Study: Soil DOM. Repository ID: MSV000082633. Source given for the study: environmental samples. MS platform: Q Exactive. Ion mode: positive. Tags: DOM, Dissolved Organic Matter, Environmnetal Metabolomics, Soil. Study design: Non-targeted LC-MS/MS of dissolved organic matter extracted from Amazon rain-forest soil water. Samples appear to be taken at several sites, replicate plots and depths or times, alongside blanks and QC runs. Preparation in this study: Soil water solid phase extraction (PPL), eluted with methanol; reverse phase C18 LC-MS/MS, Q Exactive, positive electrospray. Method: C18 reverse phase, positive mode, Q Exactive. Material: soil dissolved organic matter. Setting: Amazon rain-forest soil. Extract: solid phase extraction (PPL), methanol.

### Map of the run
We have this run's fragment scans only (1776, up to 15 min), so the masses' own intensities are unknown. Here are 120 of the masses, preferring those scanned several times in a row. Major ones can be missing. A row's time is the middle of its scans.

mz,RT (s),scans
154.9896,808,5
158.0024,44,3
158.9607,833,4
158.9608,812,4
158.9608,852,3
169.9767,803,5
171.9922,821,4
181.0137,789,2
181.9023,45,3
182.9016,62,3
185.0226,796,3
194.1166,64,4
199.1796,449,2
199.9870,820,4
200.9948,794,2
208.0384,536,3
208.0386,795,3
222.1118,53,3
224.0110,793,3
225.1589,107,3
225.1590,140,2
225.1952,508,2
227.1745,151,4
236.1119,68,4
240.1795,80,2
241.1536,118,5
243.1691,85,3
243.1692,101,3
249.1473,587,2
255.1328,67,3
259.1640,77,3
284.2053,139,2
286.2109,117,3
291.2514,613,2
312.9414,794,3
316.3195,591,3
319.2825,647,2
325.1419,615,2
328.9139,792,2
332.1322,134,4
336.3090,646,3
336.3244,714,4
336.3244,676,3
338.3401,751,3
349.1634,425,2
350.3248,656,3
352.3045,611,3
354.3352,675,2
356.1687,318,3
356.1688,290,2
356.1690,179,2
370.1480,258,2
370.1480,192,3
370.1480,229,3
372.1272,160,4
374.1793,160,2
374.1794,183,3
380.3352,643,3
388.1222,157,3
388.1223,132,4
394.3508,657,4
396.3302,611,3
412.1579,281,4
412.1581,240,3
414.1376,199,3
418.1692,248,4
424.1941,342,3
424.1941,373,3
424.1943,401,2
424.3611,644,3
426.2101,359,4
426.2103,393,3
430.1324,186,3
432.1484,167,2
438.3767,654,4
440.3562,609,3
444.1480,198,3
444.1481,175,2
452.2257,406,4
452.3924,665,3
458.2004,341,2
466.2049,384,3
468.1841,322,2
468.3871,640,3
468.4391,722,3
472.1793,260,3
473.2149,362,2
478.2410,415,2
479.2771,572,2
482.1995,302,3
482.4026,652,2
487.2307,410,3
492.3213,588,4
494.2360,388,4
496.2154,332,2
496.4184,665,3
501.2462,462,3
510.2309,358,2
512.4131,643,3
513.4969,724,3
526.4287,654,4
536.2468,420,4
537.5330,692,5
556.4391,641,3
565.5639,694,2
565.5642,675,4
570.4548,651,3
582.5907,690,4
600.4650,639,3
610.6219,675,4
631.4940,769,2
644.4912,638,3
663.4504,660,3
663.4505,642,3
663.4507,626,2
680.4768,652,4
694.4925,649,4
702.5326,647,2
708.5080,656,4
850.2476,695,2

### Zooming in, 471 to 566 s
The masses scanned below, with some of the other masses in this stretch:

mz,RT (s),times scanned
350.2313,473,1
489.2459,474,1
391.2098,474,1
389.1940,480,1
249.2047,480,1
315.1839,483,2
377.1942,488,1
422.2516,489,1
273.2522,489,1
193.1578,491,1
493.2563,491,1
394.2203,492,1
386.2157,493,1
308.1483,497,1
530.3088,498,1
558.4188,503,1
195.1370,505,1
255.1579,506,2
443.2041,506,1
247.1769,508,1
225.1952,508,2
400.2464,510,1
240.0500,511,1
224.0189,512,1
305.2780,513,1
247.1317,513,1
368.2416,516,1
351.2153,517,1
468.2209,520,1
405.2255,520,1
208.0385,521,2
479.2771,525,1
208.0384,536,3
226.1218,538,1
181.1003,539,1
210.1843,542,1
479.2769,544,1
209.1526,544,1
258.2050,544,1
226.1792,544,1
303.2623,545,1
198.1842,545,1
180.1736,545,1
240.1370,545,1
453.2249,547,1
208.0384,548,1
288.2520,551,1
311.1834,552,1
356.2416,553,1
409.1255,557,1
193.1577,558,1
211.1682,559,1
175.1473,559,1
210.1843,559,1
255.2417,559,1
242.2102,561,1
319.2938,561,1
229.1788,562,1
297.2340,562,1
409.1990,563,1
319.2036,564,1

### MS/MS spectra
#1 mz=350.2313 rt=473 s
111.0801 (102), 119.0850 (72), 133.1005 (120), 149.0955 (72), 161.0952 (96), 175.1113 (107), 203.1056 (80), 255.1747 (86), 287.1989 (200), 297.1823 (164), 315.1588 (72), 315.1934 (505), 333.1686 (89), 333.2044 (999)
C20H32NO4+; most likely C20H28O4 as [M+NH4]+. No structure assigned.
Peak formulas, by exact mass: 333.2044 C20H29O4+ loss of NH3 | 315.1934 C20H27O3+ loss of H2O + NH3 | 287.1989 C19H27O2+ loss of CH5NO2 | 203.1056 C13H15O2+ | 175.1113 C12H15O+ | 161.0952 C11H13O+ | 149.0955 C10H13O+ | 133.1005 C10H13+ | 119.0850 C9H11+ | 111.0801 C7H11O+

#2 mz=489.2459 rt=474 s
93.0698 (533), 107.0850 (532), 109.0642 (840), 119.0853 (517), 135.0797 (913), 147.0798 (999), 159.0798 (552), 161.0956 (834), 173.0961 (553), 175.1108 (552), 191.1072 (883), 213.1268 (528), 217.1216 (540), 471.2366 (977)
Ion formula C27H37O8+; adduct and structure open.
Peak formulas, by exact mass: 471.2366 C27H35O7+ loss of H2O | 217.1216 C14H17O2+ | 213.1268 C15H17O+ | 175.1108 C12H15O+ | 173.0961 C12H13O+ | 161.0956 C11H13O+ | 159.0798 C11H11O+ | 147.0798 C10H11O+ | 135.0797 C9H11O+ | 119.0853 C9H11+ | 109.0642 C7H9O+ | 107.0850 C8H11+ | 93.0698 C7H9+

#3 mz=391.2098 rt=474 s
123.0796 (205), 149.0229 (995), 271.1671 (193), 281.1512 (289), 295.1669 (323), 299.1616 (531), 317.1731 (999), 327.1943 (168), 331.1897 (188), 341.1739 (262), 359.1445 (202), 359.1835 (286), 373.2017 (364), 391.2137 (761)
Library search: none. No formula scored well. Losses from the precursor: CH4O to 359.1835, C2H4O2 to 331.1897, CH2O2 + H2O to 327.1943.

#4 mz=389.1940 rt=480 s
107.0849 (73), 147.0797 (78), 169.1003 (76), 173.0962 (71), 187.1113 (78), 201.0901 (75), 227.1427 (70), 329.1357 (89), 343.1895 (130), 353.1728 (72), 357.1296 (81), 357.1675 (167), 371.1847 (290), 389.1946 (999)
Ion formula C22H29O6+; adduct and structure open.
Peak formulas, by exact mass: 389.1946 precursor | 371.1847 C22H27O5+ loss of H2O | 357.1675 C21H25O5+ loss of CH4O | 353.1728 C22H25O4+ loss of 2 H2O | 343.1895 C21H27O4+ loss of CH2O2 | 329.1357 C19H21O5+ loss of C3H8O | 227.1427 C16H19O+ | 201.0901 C13H13O2+ | 187.1113 C13H15O+ | 173.0962 C12H13O+ | 169.1003 C13H13+ | 147.0797 C10H11O+ | 107.0849 C8H11+

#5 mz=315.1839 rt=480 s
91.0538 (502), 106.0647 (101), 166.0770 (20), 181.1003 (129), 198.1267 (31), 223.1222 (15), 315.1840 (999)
Ion formula C22H23N2+; adduct and structure open. Likely class: Benzene and substituted derivatives.
Peak formulas, by exact mass: 315.1840 precursor | 198.1267 C14H16N+ | 181.1003 C14H13+ | 106.0647 C7H8N+ | 91.0538 C7H7+

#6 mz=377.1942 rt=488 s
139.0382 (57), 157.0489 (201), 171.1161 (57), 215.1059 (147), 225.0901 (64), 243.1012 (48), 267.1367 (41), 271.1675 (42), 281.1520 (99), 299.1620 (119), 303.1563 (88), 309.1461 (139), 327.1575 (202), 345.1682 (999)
Ion formula C21H29O6+; adduct and structure open.
Peak formulas, by exact mass: 345.1682 C20H25O5+ loss of CH4O | 327.1575 C20H23O4+ | 309.1461 C20H21O3+ | 299.1620 C19H23O3+ loss of C2H6O3 | 281.1520 C19H21O2+ | 271.1675 C18H23O2+ | 267.1367 C18H19O2+ | 243.1012 C15H15O3+ | 215.1059 C14H15O2+ | 171.1161 C13H15+ | 157.0489 C7H9O4+ | 139.0382 C7H7O3+

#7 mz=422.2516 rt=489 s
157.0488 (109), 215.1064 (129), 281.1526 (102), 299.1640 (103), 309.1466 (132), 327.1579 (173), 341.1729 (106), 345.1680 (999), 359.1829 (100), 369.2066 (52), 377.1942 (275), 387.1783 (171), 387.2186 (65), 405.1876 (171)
Ion formula C23H36NO6+; adduct and structure open.
Peak formulas, by exact mass: 377.1942 C21H29O6+ loss of C2H7N | 359.1829 C21H27O5+ | 345.1680 C20H25O5+ | 341.1729 C21H25O4+ | 327.1579 C20H23O4+ | 309.1466 C20H21O3+ | 215.1064 C14H15O2+ | 157.0488 C7H9O4+

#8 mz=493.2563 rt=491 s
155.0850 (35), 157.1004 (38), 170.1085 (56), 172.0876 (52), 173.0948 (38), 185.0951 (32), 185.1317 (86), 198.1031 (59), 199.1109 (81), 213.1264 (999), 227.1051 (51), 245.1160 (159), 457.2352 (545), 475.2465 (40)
Ion formula C30H37O6+; adduct and structure open.
Peak formulas, by exact mass: 457.2352 C30H33O4+ loss of 2 H2O | 245.1160 C15H17O3+ | 227.1051 C15H15O2+ | 213.1264 C15H17O+ | 199.1109 C14H15O+ | 185.1317 C14H17+

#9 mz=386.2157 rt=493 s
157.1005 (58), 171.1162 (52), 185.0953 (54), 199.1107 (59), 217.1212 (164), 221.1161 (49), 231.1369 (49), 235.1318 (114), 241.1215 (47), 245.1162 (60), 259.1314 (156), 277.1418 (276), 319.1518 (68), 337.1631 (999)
Best ion formula, uncertain: C19H32NO7+.
Peak formulas, by exact mass: 337.1631 C18H25O6+ | 319.1518 C18H23O5+ | 277.1418 C16H21O4+ | 259.1314 C16H19O3+ | 241.1215 C16H17O2+ | 235.1318 C14H19O3+ | 221.1161 C13H17O3+ | 199.1107 C14H15O+ | 185.0953 C13H13O+ | 171.1162 C13H15+ | 157.1005 C12H13+

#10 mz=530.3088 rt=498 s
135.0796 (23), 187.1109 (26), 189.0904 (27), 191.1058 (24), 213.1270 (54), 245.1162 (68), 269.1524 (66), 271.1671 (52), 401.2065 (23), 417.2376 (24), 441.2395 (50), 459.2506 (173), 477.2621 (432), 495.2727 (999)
C30H44NO7+; most likely C30H40O7 as [M+NH4]+. No structure assigned.
Candidates for C30H40O7 [M+NH4]+, with the chance of each: Ganoderenic Acid D, CC(=CC(=O)CC(C)C(=O)O)C1CC(=O)C2(C)C3=C(C(=O)CC12C)C1(C)CCC(=O)C(C)(C)C1CC3O, p=29% | Gibbosic acid N, CC(=CC(=O)CC(C)C(=O)O)C1CC(O)C2(C)C1(C)C(=O)C=C1C3(C)CCC(=O)C(C)(C)C3CC3OC132, p=12% | CC(=CC(=O)CC(C)C(=O)O)C1CC(=O)C2(C)C3=C4C(O)(CC12C)C1CC(=O)C(C)(C)C(CC3O)C41C, p=8% | something else, p=51%
Peak formulas, by exact mass: 495.2727 C30H39O6+ loss of H2O + NH3 | 477.2621 C30H37O5+ loss of 2 H2O + NH3 | 459.2506 C30H35O4+ | 441.2395 C30H33O3+ | 271.1671 C18H23O2+ | 269.1524 C18H21O2+ | 245.1162 C15H17O3+ | 213.1270 C15H17O+

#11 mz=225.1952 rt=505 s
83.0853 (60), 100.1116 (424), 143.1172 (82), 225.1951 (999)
C13H24N2O, seen as [M+H]+; assigned to Dicyclohexylurea, O=C(NC1CCCCC1)NC1CCCCC1. Likely class: Organic carbonic acids and derivatives.
Candidates for C13H24N2O [M+H]+, with the chance of each: Dicyclohexylurea, O=C(NC1CCCCC1)NC1CCCCC1, p=98% | something else, p=2%
Peak formulas, by exact mass: 225.1951 precursor | 143.1172 C7H15N2O+ (piece *NC(=O)NC1CCCCC1) | 100.1116 C6H14N+ (piece *NC1CCCCC1) | 83.0853 C6H11+ (piece *C1CCCCC1)

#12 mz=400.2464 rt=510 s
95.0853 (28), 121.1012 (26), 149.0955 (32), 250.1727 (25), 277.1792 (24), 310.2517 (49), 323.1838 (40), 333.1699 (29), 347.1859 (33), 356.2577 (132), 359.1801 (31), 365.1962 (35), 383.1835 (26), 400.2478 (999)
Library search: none. No formula scored well. Losses from the precursor: CO2 to 356.2577. Low-mass fragments fit 149.0955 C10H13O+, 121.1012 C9H13+, 95.0853 C7H11+.

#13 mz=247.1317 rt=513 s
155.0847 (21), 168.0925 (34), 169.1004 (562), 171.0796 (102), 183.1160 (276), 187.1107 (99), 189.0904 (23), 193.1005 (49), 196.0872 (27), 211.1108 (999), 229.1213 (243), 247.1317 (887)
Ion formula C15H19O3+; adduct and structure open.
Peak formulas, by exact mass: 247.1317 precursor | 229.1213 C15H17O2+ loss of H2O | 211.1108 C15H15O+ loss of 2 H2O | 193.1005 C15H13+ loss of 3 H2O | 187.1107 C13H15O+ loss of C2H4O2 | 183.1160 C14H15+ loss of CH2O2 + H2O | 171.0796 C12H11O+ loss of C3H8O2 | 169.1004 C13H13+ loss of C2H6O3

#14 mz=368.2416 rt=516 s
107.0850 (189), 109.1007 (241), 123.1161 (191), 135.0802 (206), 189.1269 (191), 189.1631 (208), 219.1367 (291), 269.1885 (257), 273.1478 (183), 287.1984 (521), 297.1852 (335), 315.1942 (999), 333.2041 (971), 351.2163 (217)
Ion formula C20H34NO5+; adduct and structure open.
Peak formulas, by exact mass: 351.2163 C20H31O5+ loss of NH3 | 333.2041 C20H29O4+ loss of H2O + NH3 | 315.1942 C20H27O3+ loss of 2 H2O + NH3 | 287.1984 C19H27O2+ | 273.1478 C17H21O3+ | 269.1885 C19H25O+ | 219.1367 C14H19O2+ | 189.1631 C14H21+ | 189.1269 C13H17O+ | 135.0802 C9H11O+ | 123.1161 C9H15+ | 109.1007 C8H13+ | 107.0850 C8H11+

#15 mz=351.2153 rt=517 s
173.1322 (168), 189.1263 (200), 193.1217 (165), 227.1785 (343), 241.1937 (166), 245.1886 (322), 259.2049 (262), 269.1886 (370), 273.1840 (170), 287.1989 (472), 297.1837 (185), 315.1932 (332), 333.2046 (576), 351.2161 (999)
Ion formula C20H31O5+; adduct and structure open.
Peak formulas, by exact mass: 351.2161 precursor | 333.2046 C20H29O4+ loss of H2O | 315.1932 C20H27O3+ loss of 2 H2O | 297.1837 C20H25O2+ loss of 3 H2O | 287.1989 C19H27O2+ loss of CH2O2 + H2O | 273.1840 C18H25O2+ loss of C2H6O3 | 269.1886 C19H25O+ | 259.2049 C18H27O+ loss of C2H4O4 | 245.1886 C17H25O+ | 241.1937 C18H25+ | 227.1785 C17H23+ | 193.1217 C12H17O2+ | 189.1263 C13H17O+ | 173.1322 C13H17+

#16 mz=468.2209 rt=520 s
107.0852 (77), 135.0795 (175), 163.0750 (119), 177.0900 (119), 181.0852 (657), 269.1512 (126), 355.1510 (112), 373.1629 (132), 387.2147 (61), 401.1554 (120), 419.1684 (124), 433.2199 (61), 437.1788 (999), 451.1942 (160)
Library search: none. No formula scored well. Losses from the precursor: NH3 to 451.1942, CH5N to 437.1788. Low-mass fragments fit 107.0852 C8H11+.

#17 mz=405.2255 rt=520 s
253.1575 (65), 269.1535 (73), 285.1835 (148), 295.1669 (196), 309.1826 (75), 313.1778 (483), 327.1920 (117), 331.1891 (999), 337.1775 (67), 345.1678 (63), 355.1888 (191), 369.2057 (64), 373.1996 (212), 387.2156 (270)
Ion formula C23H33O6+; adduct and structure open.
Peak formulas, by exact mass: 387.2156 C23H31O5+ loss of H2O | 373.1996 C22H29O5+ loss of CH4O | 369.2057 C23H29O4+ loss of 2 H2O | 355.1888 C22H27O4+ | 345.1678 C20H25O5+ loss of C3H8O | 337.1775 C22H25O3+ | 331.1891 C20H27O4+ loss of C3H6O2 | 313.1778 C20H25O3+ loss of C3H8O3 | 309.1826 C21H25O2+ | 295.1669 C20H23O2+ | 285.1835 C19H25O2+ | 269.1535 C18H21O2+ | 253.1575 C18H21O+

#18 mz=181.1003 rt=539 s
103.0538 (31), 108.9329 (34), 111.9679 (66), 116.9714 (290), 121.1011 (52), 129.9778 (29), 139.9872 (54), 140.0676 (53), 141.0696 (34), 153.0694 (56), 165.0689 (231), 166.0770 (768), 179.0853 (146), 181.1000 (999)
Ion formula C14H13+; adduct and structure open.
Peak formulas, by exact mass: 181.1000 precursor | 166.0770 C13H10+• | 165.0689 C13H9+ loss of CH4 | 153.0694 C12H9+ loss of C2H4 | 141.0696 C11H9+ loss of C3H4 | 103.0538 C8H7+ loss of C6H6

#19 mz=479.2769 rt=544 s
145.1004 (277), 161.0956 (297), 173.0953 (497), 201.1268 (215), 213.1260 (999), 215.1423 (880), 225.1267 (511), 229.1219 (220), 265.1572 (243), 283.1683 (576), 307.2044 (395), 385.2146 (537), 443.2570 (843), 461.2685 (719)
Best ion formula, uncertain: C30H39O5+.
Peak formulas, by exact mass: 461.2685 C30H37O4+ loss of H2O | 443.2570 C30H35O3+ loss of 2 H2O | 385.2146 C27H29O2+ | 307.2044 C22H27O+ | 283.1683 C19H23O2+ | 265.1572 C19H21O+ | 229.1219 C15H17O2+ | 225.1267 C16H17O+ | 215.1423 C15H19O+ | 213.1260 C15H17O+ | 201.1268 C14H17O+ | 173.0953 C12H13O+ | 161.0956 C11H13O+ | 145.1004 C11H13+

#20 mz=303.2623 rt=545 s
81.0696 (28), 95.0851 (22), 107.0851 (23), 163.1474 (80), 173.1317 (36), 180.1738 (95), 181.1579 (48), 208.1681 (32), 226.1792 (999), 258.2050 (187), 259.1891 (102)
Best ion formula, uncertain: C16H35N2O3+.
Peak formulas, by exact mass: 258.2050 C14H28NO3+ loss of C2H7N | 226.1792 C13H24NO2+ | 163.1474 C12H19+

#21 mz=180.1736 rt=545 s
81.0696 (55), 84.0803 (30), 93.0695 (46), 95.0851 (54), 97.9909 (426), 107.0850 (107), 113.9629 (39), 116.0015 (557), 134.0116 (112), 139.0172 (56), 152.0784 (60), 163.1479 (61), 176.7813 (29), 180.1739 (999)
Ion formula C12H22N+; adduct and structure open. A better scan would help confirm this.

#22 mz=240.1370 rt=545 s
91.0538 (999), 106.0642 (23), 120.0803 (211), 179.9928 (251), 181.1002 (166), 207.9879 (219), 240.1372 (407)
Tentatively N,N-dibenzylacetamide, CC(=O)N(Cc1ccccc1)Cc1ccccc1 (C16H17NO, [M+H]+). Likely class: Benzene and substituted derivatives.
Candidates for C16H17NO [M+H]+, with the chance of each: N,N-dibenzylacetamide, CC(=O)N(Cc1ccccc1)Cc1ccccc1, p=57% | something else, p=43%
Peak formulas, by exact mass: 240.1372 precursor | 181.1002 C14H13+ loss of C2H5NO | 120.0803 C8H10N+ | 91.0538 C7H7+

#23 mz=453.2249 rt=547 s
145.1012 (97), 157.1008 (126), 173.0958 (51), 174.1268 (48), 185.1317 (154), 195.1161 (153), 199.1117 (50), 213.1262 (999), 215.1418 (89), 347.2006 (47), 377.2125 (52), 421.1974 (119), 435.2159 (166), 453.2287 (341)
Ion formula C27H33O6+; adduct and structure open.
Peak formulas, by exact mass: 453.2287 precursor | 435.2159 C27H31O5+ loss of H2O | 421.1974 C26H29O5+ loss of CH4O | 347.2006 C24H27O2+ | 215.1418 C15H19O+ | 213.1262 C15H17O+ | 199.1117 C14H15O+ | 195.1161 C15H15+ | 185.1317 C14H17+ | 173.0958 C12H13O+ | 157.1008 C12H13+ | 145.1012 C11H13+

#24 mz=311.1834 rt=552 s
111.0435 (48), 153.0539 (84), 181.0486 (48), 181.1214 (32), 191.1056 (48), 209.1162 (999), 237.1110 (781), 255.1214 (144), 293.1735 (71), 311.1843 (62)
Best ion formula, uncertain: C17H27O5+.
Peak formulas, by exact mass: 311.1843 precursor | 293.1735 C17H25O4+ loss of H2O | 255.1214 C13H19O5+ loss of C4H8 | 237.1110 C13H17O4+ loss of C4H10O | 209.1162 C12H17O3+ | 191.1056 C12H15O2+ | 181.0486 C9H9O4+ | 153.0539 C8H9O3+ | 111.0435 C6H7O2+

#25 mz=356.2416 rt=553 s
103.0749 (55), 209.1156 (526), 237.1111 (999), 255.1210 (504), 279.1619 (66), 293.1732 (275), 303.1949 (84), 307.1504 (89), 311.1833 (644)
C19H34NO5+; most likely C19H30O5 as [M+NH4]+. No structure assigned.
Peak formulas, by exact mass: 311.1833 C17H27O5+ loss of C2H7N | 303.1949 C19H27O3+ loss of 2 H2O + NH3 | 293.1732 C17H25O4+ | 255.1210 C13H19O5+ | 209.1156 C12H17O3+ | 103.0749 C5H11O2+

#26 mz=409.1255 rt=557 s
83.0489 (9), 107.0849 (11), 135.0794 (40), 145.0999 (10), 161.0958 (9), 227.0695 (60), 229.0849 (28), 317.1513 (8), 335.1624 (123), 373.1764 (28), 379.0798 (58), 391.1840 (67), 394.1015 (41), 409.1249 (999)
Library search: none. No formula scored well. Low-mass fragments fit 145.0999 C11H13+, 107.0849 C8H11+, 83.0489 C5H7O+.

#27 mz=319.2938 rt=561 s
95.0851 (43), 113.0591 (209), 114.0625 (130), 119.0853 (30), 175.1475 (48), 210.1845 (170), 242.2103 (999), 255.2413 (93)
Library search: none. Ranked ion formulas (unconfirmed): C17H39N2O3+, score 0.11. Low-mass fragments fit 113.0591 C6H9O2+.

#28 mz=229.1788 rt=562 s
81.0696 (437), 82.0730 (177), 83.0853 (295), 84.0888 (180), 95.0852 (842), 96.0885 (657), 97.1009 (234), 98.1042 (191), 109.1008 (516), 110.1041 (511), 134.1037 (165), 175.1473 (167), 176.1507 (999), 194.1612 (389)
C13H25O3+; most likely C13H24O3 as [M+H]+. No structure assigned. Much of the strong signal is not assigned to this ion.

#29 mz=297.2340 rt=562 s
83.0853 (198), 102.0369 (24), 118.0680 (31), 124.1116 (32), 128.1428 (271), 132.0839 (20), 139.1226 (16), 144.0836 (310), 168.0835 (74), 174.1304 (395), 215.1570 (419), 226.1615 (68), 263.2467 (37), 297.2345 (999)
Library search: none. Ranked ion formulas (unconfirmed): C17H33N2S+, score 0.48. Low-mass fragments fit 128.1428 C8H18N+, 124.1116 C8H14N+, 83.0853 C6H11+.

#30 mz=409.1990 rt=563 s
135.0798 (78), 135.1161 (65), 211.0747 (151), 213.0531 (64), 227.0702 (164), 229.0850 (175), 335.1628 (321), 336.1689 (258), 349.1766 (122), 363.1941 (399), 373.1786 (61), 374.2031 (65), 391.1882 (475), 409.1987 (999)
Ion formula C25H29O5+; adduct and structure open.
Peak formulas, by exact mass: 409.1987 precursor | 391.1882 C25H27O4+ loss of H2O | 373.1786 C25H25O3+ loss of 2 H2O | 363.1941 C24H27O3+ loss of CH2O2 | 335.1628 C22H23O3+ loss of C3H6O2 | 229.0850 C14H13O3+ | 227.0702 C14H11O3+ | 213.0531 C13H9O3+ | 211.0747 C14H11O2+ | 135.1161 C10H15+ | 135.0798 C9H11O+

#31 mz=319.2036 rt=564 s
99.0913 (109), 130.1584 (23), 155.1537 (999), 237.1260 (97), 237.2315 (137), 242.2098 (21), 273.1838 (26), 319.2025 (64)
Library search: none. Ranked ion formulas (unconfirmed): C15H31N2O3S+, score 0.53. If right, neutral C15H30N2O3S, [M+H]+. Under C15H31N2O3S+: peaks explained: 237.2315 C15H29N2+, 237.1260 C9H21N2O3S+, 155.1537 C9H19N2+, 99.0913 C5H11N2+.

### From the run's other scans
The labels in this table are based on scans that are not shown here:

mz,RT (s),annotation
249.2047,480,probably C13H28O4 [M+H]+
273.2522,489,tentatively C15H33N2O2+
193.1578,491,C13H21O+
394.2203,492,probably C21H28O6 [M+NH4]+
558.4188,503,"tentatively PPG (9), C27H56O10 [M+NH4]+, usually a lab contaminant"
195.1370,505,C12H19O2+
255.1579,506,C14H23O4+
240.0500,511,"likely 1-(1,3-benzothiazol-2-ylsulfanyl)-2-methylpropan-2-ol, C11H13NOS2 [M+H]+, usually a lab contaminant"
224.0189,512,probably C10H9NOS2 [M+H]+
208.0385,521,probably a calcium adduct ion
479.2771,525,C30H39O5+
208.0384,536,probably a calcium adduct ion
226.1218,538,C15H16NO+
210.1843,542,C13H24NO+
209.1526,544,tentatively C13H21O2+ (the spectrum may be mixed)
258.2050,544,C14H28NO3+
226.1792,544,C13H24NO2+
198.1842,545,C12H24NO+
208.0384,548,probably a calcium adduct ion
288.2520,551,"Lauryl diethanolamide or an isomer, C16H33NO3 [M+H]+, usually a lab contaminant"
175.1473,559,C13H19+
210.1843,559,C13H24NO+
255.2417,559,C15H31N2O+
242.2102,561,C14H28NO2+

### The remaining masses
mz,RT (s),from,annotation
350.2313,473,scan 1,probably C20H28O4 [M+NH4]+
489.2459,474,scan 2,C27H37O8+
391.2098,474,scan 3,not assigned
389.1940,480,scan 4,C22H29O6+
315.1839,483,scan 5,C22H23N2+
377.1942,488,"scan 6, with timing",probably [M+H]+ of the molecule that gives 394.2203 (C21H28O6)
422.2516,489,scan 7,C23H36NO6+
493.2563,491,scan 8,C30H37O6+
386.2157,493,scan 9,tentatively C19H32NO7+
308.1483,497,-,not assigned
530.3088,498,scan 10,probably C30H40O7 [M+NH4]+
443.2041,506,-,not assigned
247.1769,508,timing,"probably [M+Na]+ of the molecule that gives 225.1952 (Dicyclohexylurea), usually a lab contaminant"
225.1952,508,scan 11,"Dicyclohexylurea, C13H24N2O [M+H]+, usually a lab contaminant"
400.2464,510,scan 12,not assigned
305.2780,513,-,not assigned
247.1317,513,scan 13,C15H19O3+
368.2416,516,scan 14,C20H34NO5+
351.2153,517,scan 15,C20H31O5+
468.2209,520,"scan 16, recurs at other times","not assigned (perhaps background, or a peak's tail)"
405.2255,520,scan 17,C23H33O6+
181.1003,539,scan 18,C14H13+
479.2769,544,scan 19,tentatively C30H39O5+
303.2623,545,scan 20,tentatively C16H35N2O3+
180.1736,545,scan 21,probably C12H22N+
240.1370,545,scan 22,"tentatively N,N-dibenzylacetamide, C16H17NO [M+H]+"
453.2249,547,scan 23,C27H33O6+
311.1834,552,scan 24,tentatively C17H27O5+
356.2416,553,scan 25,probably C19H30O5 [M+NH4]+
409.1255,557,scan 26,not assigned
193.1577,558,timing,probably [M+H-2H2O]+ of the molecule that gives 229.1788 (C13H24O3)
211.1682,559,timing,probably [M+H-H2O]+ of the molecule that gives 229.1788 (C13H24O3)
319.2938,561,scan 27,not assigned
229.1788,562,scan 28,probably C13H24O3 [M+H]+ (the spectrum may be mixed)
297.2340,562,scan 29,not assigned
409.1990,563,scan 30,C25H29O5+
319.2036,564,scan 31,not assigned

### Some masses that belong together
- At 492 s, 2 masses probably come from one molecule, C21H28O6: 394.2203 [M+NH4]+ and 377.1942 [M+H]+.
- At 508 s, 2 masses probably come from one molecule, Dicyclohexylurea (C13H24N2O), usually a lab contaminant: 225.1952 [M+H]+ and 247.1769 [M+Na]+.
- At 562 s, 3 masses probably come from one molecule, C13H24O3: 229.1788 [M+H]+, 211.1682 [M+H-H2O]+ and 193.1577 [M+H-2H2O]+.